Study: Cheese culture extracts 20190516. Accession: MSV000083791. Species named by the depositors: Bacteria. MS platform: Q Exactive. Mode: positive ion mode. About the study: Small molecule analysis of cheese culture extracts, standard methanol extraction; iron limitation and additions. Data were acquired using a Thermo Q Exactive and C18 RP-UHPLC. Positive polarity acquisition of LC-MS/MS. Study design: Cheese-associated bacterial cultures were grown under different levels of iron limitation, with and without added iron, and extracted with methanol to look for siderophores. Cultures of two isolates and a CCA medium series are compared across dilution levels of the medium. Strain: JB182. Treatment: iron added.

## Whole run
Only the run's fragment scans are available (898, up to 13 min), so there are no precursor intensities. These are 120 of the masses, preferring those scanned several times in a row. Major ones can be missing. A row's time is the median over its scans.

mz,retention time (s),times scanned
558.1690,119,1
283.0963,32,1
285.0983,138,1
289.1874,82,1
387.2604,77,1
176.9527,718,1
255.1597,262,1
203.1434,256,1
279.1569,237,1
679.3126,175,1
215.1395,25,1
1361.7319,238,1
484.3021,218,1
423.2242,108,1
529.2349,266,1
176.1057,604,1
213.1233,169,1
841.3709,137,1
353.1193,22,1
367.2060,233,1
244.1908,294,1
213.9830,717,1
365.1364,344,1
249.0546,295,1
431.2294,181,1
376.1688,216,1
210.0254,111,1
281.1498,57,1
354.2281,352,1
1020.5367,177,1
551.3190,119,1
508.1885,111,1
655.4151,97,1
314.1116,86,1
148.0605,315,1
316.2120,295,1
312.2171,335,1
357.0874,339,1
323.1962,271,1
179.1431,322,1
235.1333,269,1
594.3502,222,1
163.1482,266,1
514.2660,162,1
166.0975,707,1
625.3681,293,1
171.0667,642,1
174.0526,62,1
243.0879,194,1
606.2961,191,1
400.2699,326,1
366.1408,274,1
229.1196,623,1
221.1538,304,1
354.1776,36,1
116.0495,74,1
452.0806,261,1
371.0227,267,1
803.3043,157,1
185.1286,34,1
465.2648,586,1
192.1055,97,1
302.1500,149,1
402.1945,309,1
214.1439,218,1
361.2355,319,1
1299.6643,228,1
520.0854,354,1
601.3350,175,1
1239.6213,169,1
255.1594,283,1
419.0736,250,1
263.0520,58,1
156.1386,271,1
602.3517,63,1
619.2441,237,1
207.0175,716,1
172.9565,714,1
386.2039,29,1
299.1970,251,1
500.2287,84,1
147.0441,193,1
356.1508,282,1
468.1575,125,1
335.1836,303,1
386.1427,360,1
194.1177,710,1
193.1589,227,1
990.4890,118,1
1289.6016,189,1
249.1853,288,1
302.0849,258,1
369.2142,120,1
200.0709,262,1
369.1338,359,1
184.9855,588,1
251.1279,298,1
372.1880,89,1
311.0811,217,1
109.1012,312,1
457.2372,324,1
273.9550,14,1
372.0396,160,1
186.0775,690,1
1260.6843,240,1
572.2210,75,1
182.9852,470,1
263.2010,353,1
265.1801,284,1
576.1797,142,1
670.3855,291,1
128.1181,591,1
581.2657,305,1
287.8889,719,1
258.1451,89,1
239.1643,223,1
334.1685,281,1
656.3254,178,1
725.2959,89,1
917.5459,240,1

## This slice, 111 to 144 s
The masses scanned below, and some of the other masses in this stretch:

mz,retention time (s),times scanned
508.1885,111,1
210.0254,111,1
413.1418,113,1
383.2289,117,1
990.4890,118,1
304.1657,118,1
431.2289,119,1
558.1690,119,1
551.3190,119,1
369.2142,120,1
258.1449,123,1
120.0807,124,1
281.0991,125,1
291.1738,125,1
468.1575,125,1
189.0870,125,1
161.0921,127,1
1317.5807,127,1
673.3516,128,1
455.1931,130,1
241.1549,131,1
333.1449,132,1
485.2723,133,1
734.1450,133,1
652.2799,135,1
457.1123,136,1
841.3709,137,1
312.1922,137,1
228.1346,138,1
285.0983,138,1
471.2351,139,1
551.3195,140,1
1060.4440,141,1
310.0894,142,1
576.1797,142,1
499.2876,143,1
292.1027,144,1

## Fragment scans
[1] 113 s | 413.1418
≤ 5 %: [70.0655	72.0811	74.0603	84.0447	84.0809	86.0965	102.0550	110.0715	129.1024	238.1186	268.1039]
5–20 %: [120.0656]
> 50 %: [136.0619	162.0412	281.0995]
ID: [M+H]+, C15H20N6O8, CC(O)C(NC(=O)Nc1ncnc2c1ncn2C1OC(CO)C(O)C1O)C(=O)O, N6-Threonylcarbamoyladenosine [level 2].
Peaks: m/z 74.0603 C3H8NO+ | m/z 102.0550 C4H8NO2+ | m/z 120.0656 C4H10NO3+ from *NC(C(=O)O)C(C)O | m/z 136.0619 C5H6N5+ protonated adenine | m/z 162.0412 C6H4N5O+ | m/z 281.0995 C10H13N6O4+ from *n1cnc2c(NC(=O)NC(C(=O)O)C(C)O)ncnc21

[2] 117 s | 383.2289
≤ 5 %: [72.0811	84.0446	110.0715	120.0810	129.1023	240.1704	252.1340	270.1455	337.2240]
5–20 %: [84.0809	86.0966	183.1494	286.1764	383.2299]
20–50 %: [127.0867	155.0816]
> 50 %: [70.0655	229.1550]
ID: Likely formula C18H30N4O5 ([M+H]+, ion C18H31N4O5+).
Structure candidates for C18H30N4O5 [M+H]+, most likely first: CCC(C)C(NC(=O)C1CCCN1C(=O)CNC(=O)C1CCCN1)C(=O)O (in silico): 13% | CC(C)CC(NC(=O)C1CCCN1C(=O)CNC(=O)C1CCCN1)C(=O)O (in silico): 5% | not listed: 82%
Peaks: m/z 70.0655 C4H8N+ | m/z 84.0809 C5H10N+ | m/z 86.0966 C5H12N+ | m/z 127.0867 C6H11N2O+ | m/z 155.0816 C7H11N2O2+ | m/z 183.1494 C10H19N2O+ | m/z 229.1550 C11H21N2O3+ | m/z 286.1764 C13H24N3O4+ loss of C5H7NO | m/z 383.2299 C18H31N4O5+ (precursor)

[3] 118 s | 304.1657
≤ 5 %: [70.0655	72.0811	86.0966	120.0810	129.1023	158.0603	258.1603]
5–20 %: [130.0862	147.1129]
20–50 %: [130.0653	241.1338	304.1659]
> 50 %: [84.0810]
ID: Likely formula C16H21N3O3 ([M+H]+, ion C16H22N3O3+).
Structure candidates for C16H21N3O3 [M+H]+, most likely first: Indole-3-acetyl-epsilon-lysine, NC(CCCCNC(=O)Cc1c[nH]c2ccccc12)C(=O)O: 32% | not listed: 68%
Peaks: m/z 84.0810 C5H10N+ | m/z 130.0653 C9H8N+ | m/z 130.0862 C6H12NO2+ | m/z 147.1129 C6H15N2O2+ | m/z 241.1338 C15H17N2O+ loss of CH5NO2 | m/z 304.1659 C16H22N3O3+ (precursor)

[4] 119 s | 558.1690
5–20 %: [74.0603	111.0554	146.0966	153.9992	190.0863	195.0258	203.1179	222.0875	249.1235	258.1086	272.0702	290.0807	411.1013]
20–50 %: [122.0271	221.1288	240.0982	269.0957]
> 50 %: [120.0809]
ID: Likely formula C22H31N5O8S2 ([M+H]+, ion C22H32N5O8S2+).
Structure candidates for C22H31N5O8S2 [M+H]+, most likely first: CC(O)C1NC(=O)C(CO)NC(=O)C(N)CSSCC(C(=O)O)NC(=O)C(Cc2ccccc2)NC1=O (in silico): 10% | not listed: 90%
Peaks: m/z 74.0603 C3H8NO+ | m/z 111.0554 C5H7N2O+ | m/z 120.0809 C8H10N+ | m/z 122.0271 C3H8NO2S+ | m/z 146.0966 C10H12N+ | m/z 190.0863 C11H12NO2+ | m/z 203.1179 C12H15N2O+ | m/z 221.1288 C12H17N2O2+ | m/z 222.0875 C10H12N3O3+ | m/z 240.0982 C10H14N3O4+ | m/z 249.1235 C13H17N2O3+ | m/z 258.1086 C10H16N3O5+

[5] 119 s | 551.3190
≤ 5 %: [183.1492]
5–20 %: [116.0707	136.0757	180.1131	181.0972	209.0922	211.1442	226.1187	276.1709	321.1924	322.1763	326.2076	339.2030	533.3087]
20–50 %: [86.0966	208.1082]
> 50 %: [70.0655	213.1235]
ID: Likely formula C26H42N6O7 ([M+H]+, ion C26H43N6O7+).
Structure candidates for C26H42N6O7 [M+H]+, most likely first: CC(C)CC(NC(=O)C1CCCN1C(=O)C(N)CCC(N)=O)C(=O)N1CCCC1C(=O)N1CCCC1C(=O)O (in silico): 8% | CCC(C)C(NC(=O)C(CCC(N)=O)NC(=O)C1CCCN1)C(=O)N1CCCC1C(=O)N1CCCC1C(=O)O (in silico): 3% | CCC(C)C(NC(=O)C1CCCN1C(=O)C(N)CCC(N)=O)C(=O)N1CCCC1C(=O)N1CCCC1C(=O)O (in silico): 3% | not listed: 86%
Peaks: m/z 70.0655 C4H8N+ | m/z 86.0966 C5H12N+ | m/z 116.0707 C5H10NO2+ | m/z 136.0757 C8H10NO+ | m/z 180.1131 C9H14N3O+ | m/z 181.0972 C9H13N2O2+ | m/z 183.1492 C10H19N2O+ | m/z 208.1082 C10H14N3O2+ | m/z 209.0922 C10H13N2O3+ | m/z 211.1442 C11H19N2O2+ | m/z 213.1235 C10H17N2O3+ | m/z 226.1187 C10H16N3O3+ | m/z 276.1709 C15H22N3O2+ | m/z 322.1763 C16H24N3O4+ | m/z 326.2076 C16H28N3O4+ | m/z 339.2030 C16H27N4O4+ | m/z 533.3087 C26H41N6O6+ loss of H2O

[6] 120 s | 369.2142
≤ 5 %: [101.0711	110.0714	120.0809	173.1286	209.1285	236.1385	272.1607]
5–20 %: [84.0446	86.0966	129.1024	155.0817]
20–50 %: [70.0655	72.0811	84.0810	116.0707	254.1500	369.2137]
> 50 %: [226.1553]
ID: Tentative composition C17H29N4O5+.
Peaks: m/z 70.0655 C4H8N+ | m/z 72.0811 C4H10N+ | m/z 84.0446 C4H6NO+ | m/z 84.0810 C5H10N+ | m/z 86.0966 C5H12N+ | m/z 110.0714 C5H8N3+ | m/z 116.0707 C5H10NO2+ | m/z 120.0809 C8H10N+ | m/z 129.1024 C6H13N2O+ | m/z 155.0817 C7H11N2O2+ | m/z 226.1553 C11H20N3O2+ | m/z 254.1500 C12H20N3O3+ | m/z 272.1607 C12H22N3O4+ loss of C5H7NO | m/z 369.2137 C17H29N4O5+ (precursor)

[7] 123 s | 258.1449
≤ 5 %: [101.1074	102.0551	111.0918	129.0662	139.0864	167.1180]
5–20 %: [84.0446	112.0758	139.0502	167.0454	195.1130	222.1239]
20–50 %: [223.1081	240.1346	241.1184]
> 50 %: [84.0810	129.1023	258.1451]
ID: The ion is C11H20N3O4+.
Peaks: m/z 84.0446 C4H6NO+ | m/z 84.0810 C5H10N+ | m/z 112.0758 C6H10NO+ | m/z 129.1023 C6H13N2O+ | m/z 139.0502 C6H7N2O2+ | m/z 195.1130 C10H15N2O2+ loss of CH5NO2 | m/z 222.1239 C11H16N3O2+ loss of 2 H2O | m/z 223.1081 C11H15N2O3+ loss of H2O + NH3 | m/z 240.1346 C11H18N3O3+ loss of H2O | m/z 241.1184 C11H17N2O4+ loss of NH3 | m/z 258.1451 C11H20N3O4+ (precursor)

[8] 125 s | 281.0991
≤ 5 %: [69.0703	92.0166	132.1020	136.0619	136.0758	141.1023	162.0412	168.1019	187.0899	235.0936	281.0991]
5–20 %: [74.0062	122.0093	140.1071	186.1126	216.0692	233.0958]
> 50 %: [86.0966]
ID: Likely formula C10H20N2O3S2 ([M+H]+, ion C10H21N2O3S2+).
Structure candidates for C10H20N2O3S2 [M+H]+, most likely first: CCC(C)C(NC(=O)C(N)CSSC)C(=O)O (in silico): 15% | CSSCC(N)C(=O)NC(CC(C)C)C(=O)O (in silico): 5% | not listed: 80%
Peaks: m/z 69.0703 C5H9+ | m/z 74.0062 C2H4NS+ | m/z 86.0966 C5H12N+ | m/z 122.0093 C3H8NS2+ | m/z 132.1020 C6H14NO2+ | m/z 140.1071 C8H14NO+ | m/z 186.1126 C9H16NO3+ loss of CH5NS2 | m/z 216.0692 C9H14NO3S+ | m/z 233.0958 C9H17N2O3S+ loss of CH4S | m/z 281.0991 C10H21N2O3S2+ (precursor)

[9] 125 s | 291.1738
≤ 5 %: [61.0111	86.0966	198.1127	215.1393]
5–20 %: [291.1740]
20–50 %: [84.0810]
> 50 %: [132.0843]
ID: Likely formula C13H26N2O3S ([M+H]+, ion C13H27N2O3S+).
Peaks: m/z 84.0810 C5H10N+ | m/z 132.0843 C6H14NS+ | m/z 291.1740 C13H27N2O3S+ (precursor)

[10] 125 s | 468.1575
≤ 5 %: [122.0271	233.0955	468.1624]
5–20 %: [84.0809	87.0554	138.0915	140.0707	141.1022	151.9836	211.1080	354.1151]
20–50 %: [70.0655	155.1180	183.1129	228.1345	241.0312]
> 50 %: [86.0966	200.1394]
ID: Likely formula C16H29N5O7S2 ([M+H]+, ion C16H30N5O7S2+). Class: Carboxylic acids and derivatives.
Structure candidates for C16H29N5O7S2 [M+H]+, most likely first: CC(C)CC(NC(=O)C(N)CC(N)=O)C(=O)NC(CSSCC(N)C(=O)O)C(=O)O (in silico): 13% | CCC(C)C(NC(=O)C(N)CC(N)=O)C(=O)NC(CSSCC(N)C(=O)O)C(=O)O (in silico): 5% | not listed: 82%
Peaks: m/z 70.0655 C4H8N+ | m/z 84.0809 C5H10N+ | m/z 86.0966 C5H12N+ | m/z 87.0554 C3H7N2O+ | m/z 122.0271 C3H8NO2S+ | m/z 138.0915 C8H12NO+ | m/z 140.0707 C7H10NO2+ | m/z 141.1022 C7H13N2O+ | m/z 155.1180 C8H15N2O+ | m/z 183.1129 C9H15N2O2+ | m/z 200.1394 C9H18N3O2+ | m/z 211.1080 C10H15N2O3+ | m/z 228.1345 C10H18N3O3+ | m/z 354.1151 C12H24N3O5S2+ | m/z 468.1624 C16H30N5O7S2+ (precursor)

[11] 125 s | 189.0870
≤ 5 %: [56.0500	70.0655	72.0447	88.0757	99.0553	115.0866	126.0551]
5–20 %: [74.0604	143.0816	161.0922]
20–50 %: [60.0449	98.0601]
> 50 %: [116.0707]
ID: The ion is C7H13N2O4+.
Peaks: m/z 60.0449 C2H6NO+ | m/z 70.0655 C4H8N+ | m/z 74.0604 C3H8NO+ | m/z 98.0601 C5H8NO+ loss of C2H5NO3 | m/z 116.0707 C5H10NO2+ loss of C2H3NO2 | m/z 143.0816 C6H11N2O2+ loss of CH2O2 | m/z 161.0922 C6H13N2O3+ loss of CO

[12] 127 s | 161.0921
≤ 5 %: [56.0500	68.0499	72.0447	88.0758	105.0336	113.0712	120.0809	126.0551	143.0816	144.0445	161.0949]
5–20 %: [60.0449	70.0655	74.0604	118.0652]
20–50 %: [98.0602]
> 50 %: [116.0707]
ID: Likely formula C6H12N2O3 ([M+H]+, ion C6H13N2O3+).
Structure candidates for C6H12N2O3 [M+H]+, most likely first: 3-hydroxy-2-(2-oxopropylamino)propanamide, CC(=O)CNC(CO)C(N)=O: 17% | not listed: 83%
Peaks: m/z 60.0449 C2H6NO+ | m/z 70.0655 C4H8N+ loss of C2H5NO3 | m/z 74.0604 C3H8NO+ loss of C3H5NO2 | m/z 88.0758 C4H10NO+ loss of C2H3NO2 | m/z 98.0602 C5H8NO+ loss of CH5NO2 | m/z 116.0707 C5H10NO2+ loss of CH3NO | m/z 143.0816 C6H11N2O2+ loss of H2O

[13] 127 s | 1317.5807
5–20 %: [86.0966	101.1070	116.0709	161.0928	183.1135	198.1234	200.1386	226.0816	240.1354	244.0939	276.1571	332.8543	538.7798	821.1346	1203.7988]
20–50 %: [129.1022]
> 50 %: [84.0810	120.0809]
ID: Fragments with one fitting formula: 161.0928 C6H13N2O3+, 129.1022 C6H13N2O+, 120.0809 C8H10N+, 116.0709 C5H10NO2+, 101.1070 C5H13N2+, 86.0966 C5H12N+, 84.0810 C5H10N+. Possible markers: 120.0809 (phenylalanine immonium), 86.0966 (leucine or isoleucine immonium), 84.0810 (lysine or pipecolate immonium).

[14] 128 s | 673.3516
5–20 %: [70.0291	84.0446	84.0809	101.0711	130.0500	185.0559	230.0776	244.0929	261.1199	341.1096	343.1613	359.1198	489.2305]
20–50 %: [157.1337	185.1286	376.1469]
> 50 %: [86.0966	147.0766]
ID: Likely formula C28H48N8O11 ([M+H]+, ion C28H49N8O11+).
Peaks: m/z 70.0291 C3H4NO+ | m/z 84.0446 C4H6NO+ | m/z 84.0809 C5H10N+ | m/z 86.0966 C5H12N+ | m/z 101.0711 C4H9N2O+ | m/z 130.0500 C5H8NO3+ | m/z 147.0766 C5H11N2O3+ | m/z 157.1337 C8H17N2O+ | m/z 185.0559 C7H9N2O4+ | m/z 185.1286 C9H17N2O2+ | m/z 230.0776 C8H12N3O5+ | m/z 244.0929 C9H14N3O5+ | m/z 261.1199 C9H17N4O5+ | m/z 376.1469 C13H22N5O8+ | m/z 489.2305 C19H33N6O9+

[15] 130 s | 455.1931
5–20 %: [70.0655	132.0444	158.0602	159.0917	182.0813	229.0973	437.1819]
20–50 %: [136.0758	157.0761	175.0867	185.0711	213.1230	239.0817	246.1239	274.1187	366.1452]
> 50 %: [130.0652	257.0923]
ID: Likely formula C23H26N4O6 ([M+H]+, ion C23H27N4O6+).
Peaks: m/z 70.0655 C4H8N+ | m/z 130.0652 C9H8N+ | m/z 132.0444 C8H6NO+ | m/z 136.0758 C8H10NO+ | m/z 157.0761 C10H9N2+ | m/z 158.0602 C10H8NO+ | m/z 159.0917 C10H11N2+ | m/z 175.0867 C10H11N2O+ | m/z 182.0813 C9H12NO3+ | m/z 185.0711 C11H9N2O+ | m/z 213.1230 C10H17N2O3+ | m/z 229.0973 C13H13N2O2+ | m/z 239.0817 C14H11N2O2+ | m/z 246.1239 C13H16N3O2+ | m/z 257.0923 C14H13N2O3+ | m/z 274.1187 C14H16N3O3+ | m/z 366.1452 C20H20N3O4+ loss of C3H7NO2 | m/z 437.1819 C23H25N4O5+ loss of H2O

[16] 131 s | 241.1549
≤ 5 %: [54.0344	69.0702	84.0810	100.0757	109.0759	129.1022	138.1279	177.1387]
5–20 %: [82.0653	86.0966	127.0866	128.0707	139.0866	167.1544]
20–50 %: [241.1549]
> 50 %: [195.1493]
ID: Likely formula C12H20N2O3 ([M+H]+, ion C12H21N2O3+).
Structure candidates for C12H20N2O3 [M+H]+, most likely first: CCC(C)C(NC(=O)C1=NCCCC1)C(=O)O (in silico): 13% | CC(C)CC(NC(=O)C1=NCCCC1)C(=O)O (in silico): 5% | CCC(C)C(NC(=O)C(C)=C1CNC1)C(=O)O: 3% | not listed: 79%
Peaks: m/z 82.0653 C5H8N+ | m/z 86.0966 C5H12N+ | m/z 127.0866 C6H11N2O+ | m/z 128.0707 C6H10NO2+ | m/z 139.0866 C7H11N2O+ | m/z 167.1544 C10H19N2+ loss of C2H2O3 | m/z 195.1493 C11H19N2O+ loss of CH2O2 | m/z 241.1549 C12H21N2O3+ (precursor)

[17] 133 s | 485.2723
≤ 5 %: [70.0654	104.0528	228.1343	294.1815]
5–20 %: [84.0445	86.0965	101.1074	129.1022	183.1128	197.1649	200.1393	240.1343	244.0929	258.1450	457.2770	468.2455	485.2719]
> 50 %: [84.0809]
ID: Likely formula C21H36N6O7 ([M+H]+, ion C21H37N6O7+).
Peaks: m/z 70.0654 C4H8N+ | m/z 84.0445 C4H6NO+ | m/z 84.0809 C5H10N+ | m/z 86.0965 C5H12N+ | m/z 101.1074 C5H13N2+ | m/z 129.1022 C6H13N2O+ | m/z 183.1128 C9H15N2O2+ | m/z 197.1649 C11H21N2O+ | m/z 200.1393 C9H18N3O2+ | m/z 240.1343 C11H18N3O3+ | m/z 244.0929 C9H14N3O5+ | m/z 258.1450 C11H20N3O4+ | m/z 294.1815 C15H24N3O3+ | m/z 457.2770 C20H37N6O6+ loss of CO | m/z 468.2455 C21H34N5O7+ loss of NH3 | m/z 485.2719 C21H37N6O7+ (precursor)

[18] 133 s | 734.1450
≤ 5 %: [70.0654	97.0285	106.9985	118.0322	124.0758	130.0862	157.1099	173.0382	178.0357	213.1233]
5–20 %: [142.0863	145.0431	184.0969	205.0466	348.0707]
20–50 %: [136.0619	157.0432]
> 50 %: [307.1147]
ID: Fragments with one fitting formula: 142.0863 C7H12NO2+, 136.0619 C5H6N5+. Possible markers: 136.0619 (protonated adenine).

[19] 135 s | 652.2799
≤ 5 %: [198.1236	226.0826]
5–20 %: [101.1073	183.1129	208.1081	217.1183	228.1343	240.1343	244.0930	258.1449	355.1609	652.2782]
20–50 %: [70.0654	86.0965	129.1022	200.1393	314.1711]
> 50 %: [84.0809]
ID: Fragments with one fitting formula: 129.1022 C6H13N2O+, 101.1073 C5H13N2+, 86.0965 C5H12N+, 84.0809 C5H10N+, 70.0654 C4H8N+. Possible markers: 86.0965 (leucine or isoleucine immonium), 84.0809 (lysine or pipecolate immonium), 70.0654 (proline immonium).

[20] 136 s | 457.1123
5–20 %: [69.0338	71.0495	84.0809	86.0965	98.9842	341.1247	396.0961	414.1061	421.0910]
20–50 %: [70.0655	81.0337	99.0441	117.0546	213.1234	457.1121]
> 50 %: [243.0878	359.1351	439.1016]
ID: [M+H]+ of flavin mononucleotide (C17H21N4O9P); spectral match. Cc1cc2nc3c(=O)[nH]c(=O)nc-3n(CC(O)C(O)C(O)COP(=O)(O)O)c2cc1C.
Peaks: m/z 69.0338 C4H5O+ | m/z 70.0655 C4H8N+ | m/z 71.0495 C4H7O+ | m/z 81.0337 C5H5O+ | m/z 84.0809 C5H10N+ | m/z 98.9842 H4O4P+ | m/z 99.0441 C5H7O2+ | m/z 117.0546 C5H9O3+ | m/z 243.0878 C12H11N4O2+ from *n1c2nc(=O)[nH]c(=O)c-2nc2cc(C)c(C)cc21 | m/z 359.1351 C17H19N4O5+ loss of H3PO4 | m/z 396.0961 C16H19N3O7P+ loss of CH3NO2 | m/z 414.1061 C16H21N3O8P+ loss of HNCO | m/z 421.0910 C17H18N4O7P+ loss of 2 H2O | m/z 439.1016 C17H20N4O8P+ loss of H2O | m/z 457.1121 C17H22N4O9P+ (precursor)

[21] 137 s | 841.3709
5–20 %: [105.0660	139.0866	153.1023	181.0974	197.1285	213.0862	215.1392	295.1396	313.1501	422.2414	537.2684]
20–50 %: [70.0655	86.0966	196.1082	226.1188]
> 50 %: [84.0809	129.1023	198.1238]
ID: Fragments with one fitting formula: 153.1023 C8H13N2O+, 139.0866 C7H11N2O+, 129.1023 C6H13N2O+, 105.0660 C3H9N2O2+, 86.0966 C5H12N+, 84.0809 C5H10N+, 70.0655 C4H8N+. Possible markers: 86.0966 (leucine or isoleucine immonium), 84.0809 (lysine or pipecolate immonium), 70.0655 (proline immonium).

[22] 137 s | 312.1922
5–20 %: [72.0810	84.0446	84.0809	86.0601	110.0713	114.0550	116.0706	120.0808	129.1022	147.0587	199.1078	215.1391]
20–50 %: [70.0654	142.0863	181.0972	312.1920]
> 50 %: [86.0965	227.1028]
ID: Likely formula C15H25N3O4 ([M+H]+, ion C15H26N3O4+).
Peaks: m/z 70.0654 C4H8N+ | m/z 72.0810 C4H10N+ | m/z 84.0446 C4H6NO+ | m/z 84.0809 C5H10N+ | m/z 86.0601 C4H8NO+ | m/z 86.0965 C5H12N+ | m/z 110.0713 C5H8N3+ | m/z 114.0550 C5H8NO2+ | m/z 116.0706 C5H10NO2+ | m/z 120.0808 C8H10N+ | m/z 129.1022 C6H13N2O+ | m/z 142.0863 C7H12NO2+ | m/z 181.0972 C9H13N2O2+ | m/z 199.1078 C9H15N2O3+ | m/z 215.1391 C10H19N2O3+ loss of C5H7NO | m/z 227.1028 C10H15N2O4+ loss of C5H11N | m/z 312.1920 C15H26N3O4+ (precursor)

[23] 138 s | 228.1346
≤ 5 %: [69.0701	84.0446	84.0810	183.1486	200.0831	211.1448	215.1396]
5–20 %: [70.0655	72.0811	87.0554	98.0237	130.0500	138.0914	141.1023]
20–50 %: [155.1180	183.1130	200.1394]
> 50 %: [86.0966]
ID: The ion is C10H18N3O3+. May be an in-source fragment.
Peaks: m/z 70.0655 C4H8N+ | m/z 72.0811 C4H10N+ | m/z 84.0446 C4H6NO+ | m/z 86.0966 C5H12N+ | m/z 87.0554 C3H7N2O+ | m/z 98.0237 C4H4NO2+ | m/z 130.0500 C5H8NO3+ loss of C5H10N2 | m/z 138.0914 C8H12NO+ loss of C2H6N2O2 | m/z 141.1023 C7H13N2O+ loss of C3H5NO2 | m/z 155.1180 C8H15N2O+ loss of C2H3NO2 | m/z 183.1130 C9H15N2O2+ loss of CH3NO | m/z 200.1394 C9H18N3O2+ loss of CO

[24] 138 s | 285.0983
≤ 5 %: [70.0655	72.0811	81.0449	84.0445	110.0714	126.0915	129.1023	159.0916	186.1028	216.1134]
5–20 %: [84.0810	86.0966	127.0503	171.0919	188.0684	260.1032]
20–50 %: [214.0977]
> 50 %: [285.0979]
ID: Tentative composition C14H13N4O3+. This ion alone may not settle the call.

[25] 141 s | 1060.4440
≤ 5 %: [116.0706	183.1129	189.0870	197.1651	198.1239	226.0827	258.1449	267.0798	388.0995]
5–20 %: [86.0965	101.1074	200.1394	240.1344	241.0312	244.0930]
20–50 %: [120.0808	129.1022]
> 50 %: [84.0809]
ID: Fragments with one fitting formula: 129.1022 C6H13N2O+, 120.0808 C8H10N+, 101.1074 C5H13N2+, 86.0965 C5H12N+, 84.0809 C5H10N+. Possible markers: 120.0808 (phenylalanine immonium), 86.0965 (leucine or isoleucine immonium), 84.0809 (lysine or pipecolate immonium).

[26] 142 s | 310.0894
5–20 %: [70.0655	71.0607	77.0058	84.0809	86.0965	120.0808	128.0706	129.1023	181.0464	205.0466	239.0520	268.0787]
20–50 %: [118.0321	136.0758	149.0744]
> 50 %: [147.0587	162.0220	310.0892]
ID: Likely formula C10H19N3O4S2 ([M+H]+, ion C10H20N3O4S2+).
Structure candidates for C10H19N3O4S2 [M+H]+, most likely first: CC(=O)NC(CSSCCNC(=O)CCN)C(=O)O (in silico): 13% | not listed: 87%
Peaks: m/z 70.0655 C4H8N+ | m/z 71.0607 C3H7N2+ | m/z 77.0058 C2H5OS+ | m/z 84.0809 C5H10N+ | m/z 86.0965 C5H12N+ | m/z 118.0321 C4H8NOS+ | m/z 120.0808 C8H10N+ | m/z 128.0706 C6H10NO2+ | m/z 129.1023 C6H13N2O+ | m/z 136.0758 C8H10NO+ | m/z 147.0587 C5H11N2OS+ | m/z 149.0744 C5H13N2OS+ | m/z 162.0220 C5H8NO3S+ | m/z 181.0464 C5H13N2OS2+ | m/z 205.0466 C7H13N2OS2+ | m/z 239.0520 C7H15N2O3S2+ loss of C3H5NO | m/z 268.0787 C8H18N3O3S2+ loss of C2H2O | m/z 310.0892 C10H20N3O4S2+ (precursor)

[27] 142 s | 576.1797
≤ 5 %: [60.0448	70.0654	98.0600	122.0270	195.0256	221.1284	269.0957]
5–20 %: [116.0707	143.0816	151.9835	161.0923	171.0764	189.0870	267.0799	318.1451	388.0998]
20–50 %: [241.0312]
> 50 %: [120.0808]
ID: Fragments with one fitting formula: 171.0764 C7H11N2O3+, 161.0923 C6H13N2O3+, 143.0816 C6H11N2O2+, 120.0808 C8H10N+, 116.0707 C5H10NO2+. Possible markers: 120.0808 (phenylalanine immonium).

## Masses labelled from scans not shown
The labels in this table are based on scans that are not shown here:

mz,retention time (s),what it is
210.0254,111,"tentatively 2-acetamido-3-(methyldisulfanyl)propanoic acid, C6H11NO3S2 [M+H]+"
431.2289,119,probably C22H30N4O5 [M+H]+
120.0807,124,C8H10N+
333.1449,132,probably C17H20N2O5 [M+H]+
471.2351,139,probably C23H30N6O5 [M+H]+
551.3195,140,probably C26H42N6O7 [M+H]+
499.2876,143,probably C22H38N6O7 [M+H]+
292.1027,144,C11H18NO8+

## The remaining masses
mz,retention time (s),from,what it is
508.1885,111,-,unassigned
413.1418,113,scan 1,"putatively N6-Threonylcarbamoyladenosine, C15H20N6O8 [M+H]+"
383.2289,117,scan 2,probably C18H30N4O5 [M+H]+
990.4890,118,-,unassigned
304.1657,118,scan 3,probably C16H21N3O3 [M+H]+
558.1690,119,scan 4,probably C22H31N5O8S2 [M+H]+
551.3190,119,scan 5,probably C26H42N6O7 [M+H]+
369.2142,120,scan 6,tentatively C17H29N4O5+
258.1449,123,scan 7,C11H20N3O4+
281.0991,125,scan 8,probably C10H20N2O3S2 [M+H]+
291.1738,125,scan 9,probably C13H26N2O3S [M+H]+
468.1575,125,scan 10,probably C16H29N5O7S2 [M+H]+
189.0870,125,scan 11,C7H13N2O4+
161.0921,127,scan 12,probably C6H12N2O3 [M+H]+
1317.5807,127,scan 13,unassigned
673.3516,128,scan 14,probably C28H48N8O11 [M+H]+
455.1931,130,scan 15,probably C23H26N4O6 [M+H]+
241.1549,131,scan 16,probably C12H20N2O3 [M+H]+
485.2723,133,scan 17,probably C21H36N6O7 [M+H]+
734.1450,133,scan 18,unassigned
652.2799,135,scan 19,unassigned
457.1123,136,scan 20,"putatively flavin mononucleotide, C17H21N4O9P [M+H]+"
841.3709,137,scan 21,unassigned
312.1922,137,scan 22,probably C15H25N3O4 [M+H]+
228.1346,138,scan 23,probably C10H18N3O3+
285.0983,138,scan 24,tentatively C14H13N4O3+
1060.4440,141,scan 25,unassigned
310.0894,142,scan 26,probably C10H19N3O4S2 [M+H]+
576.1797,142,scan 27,unassigned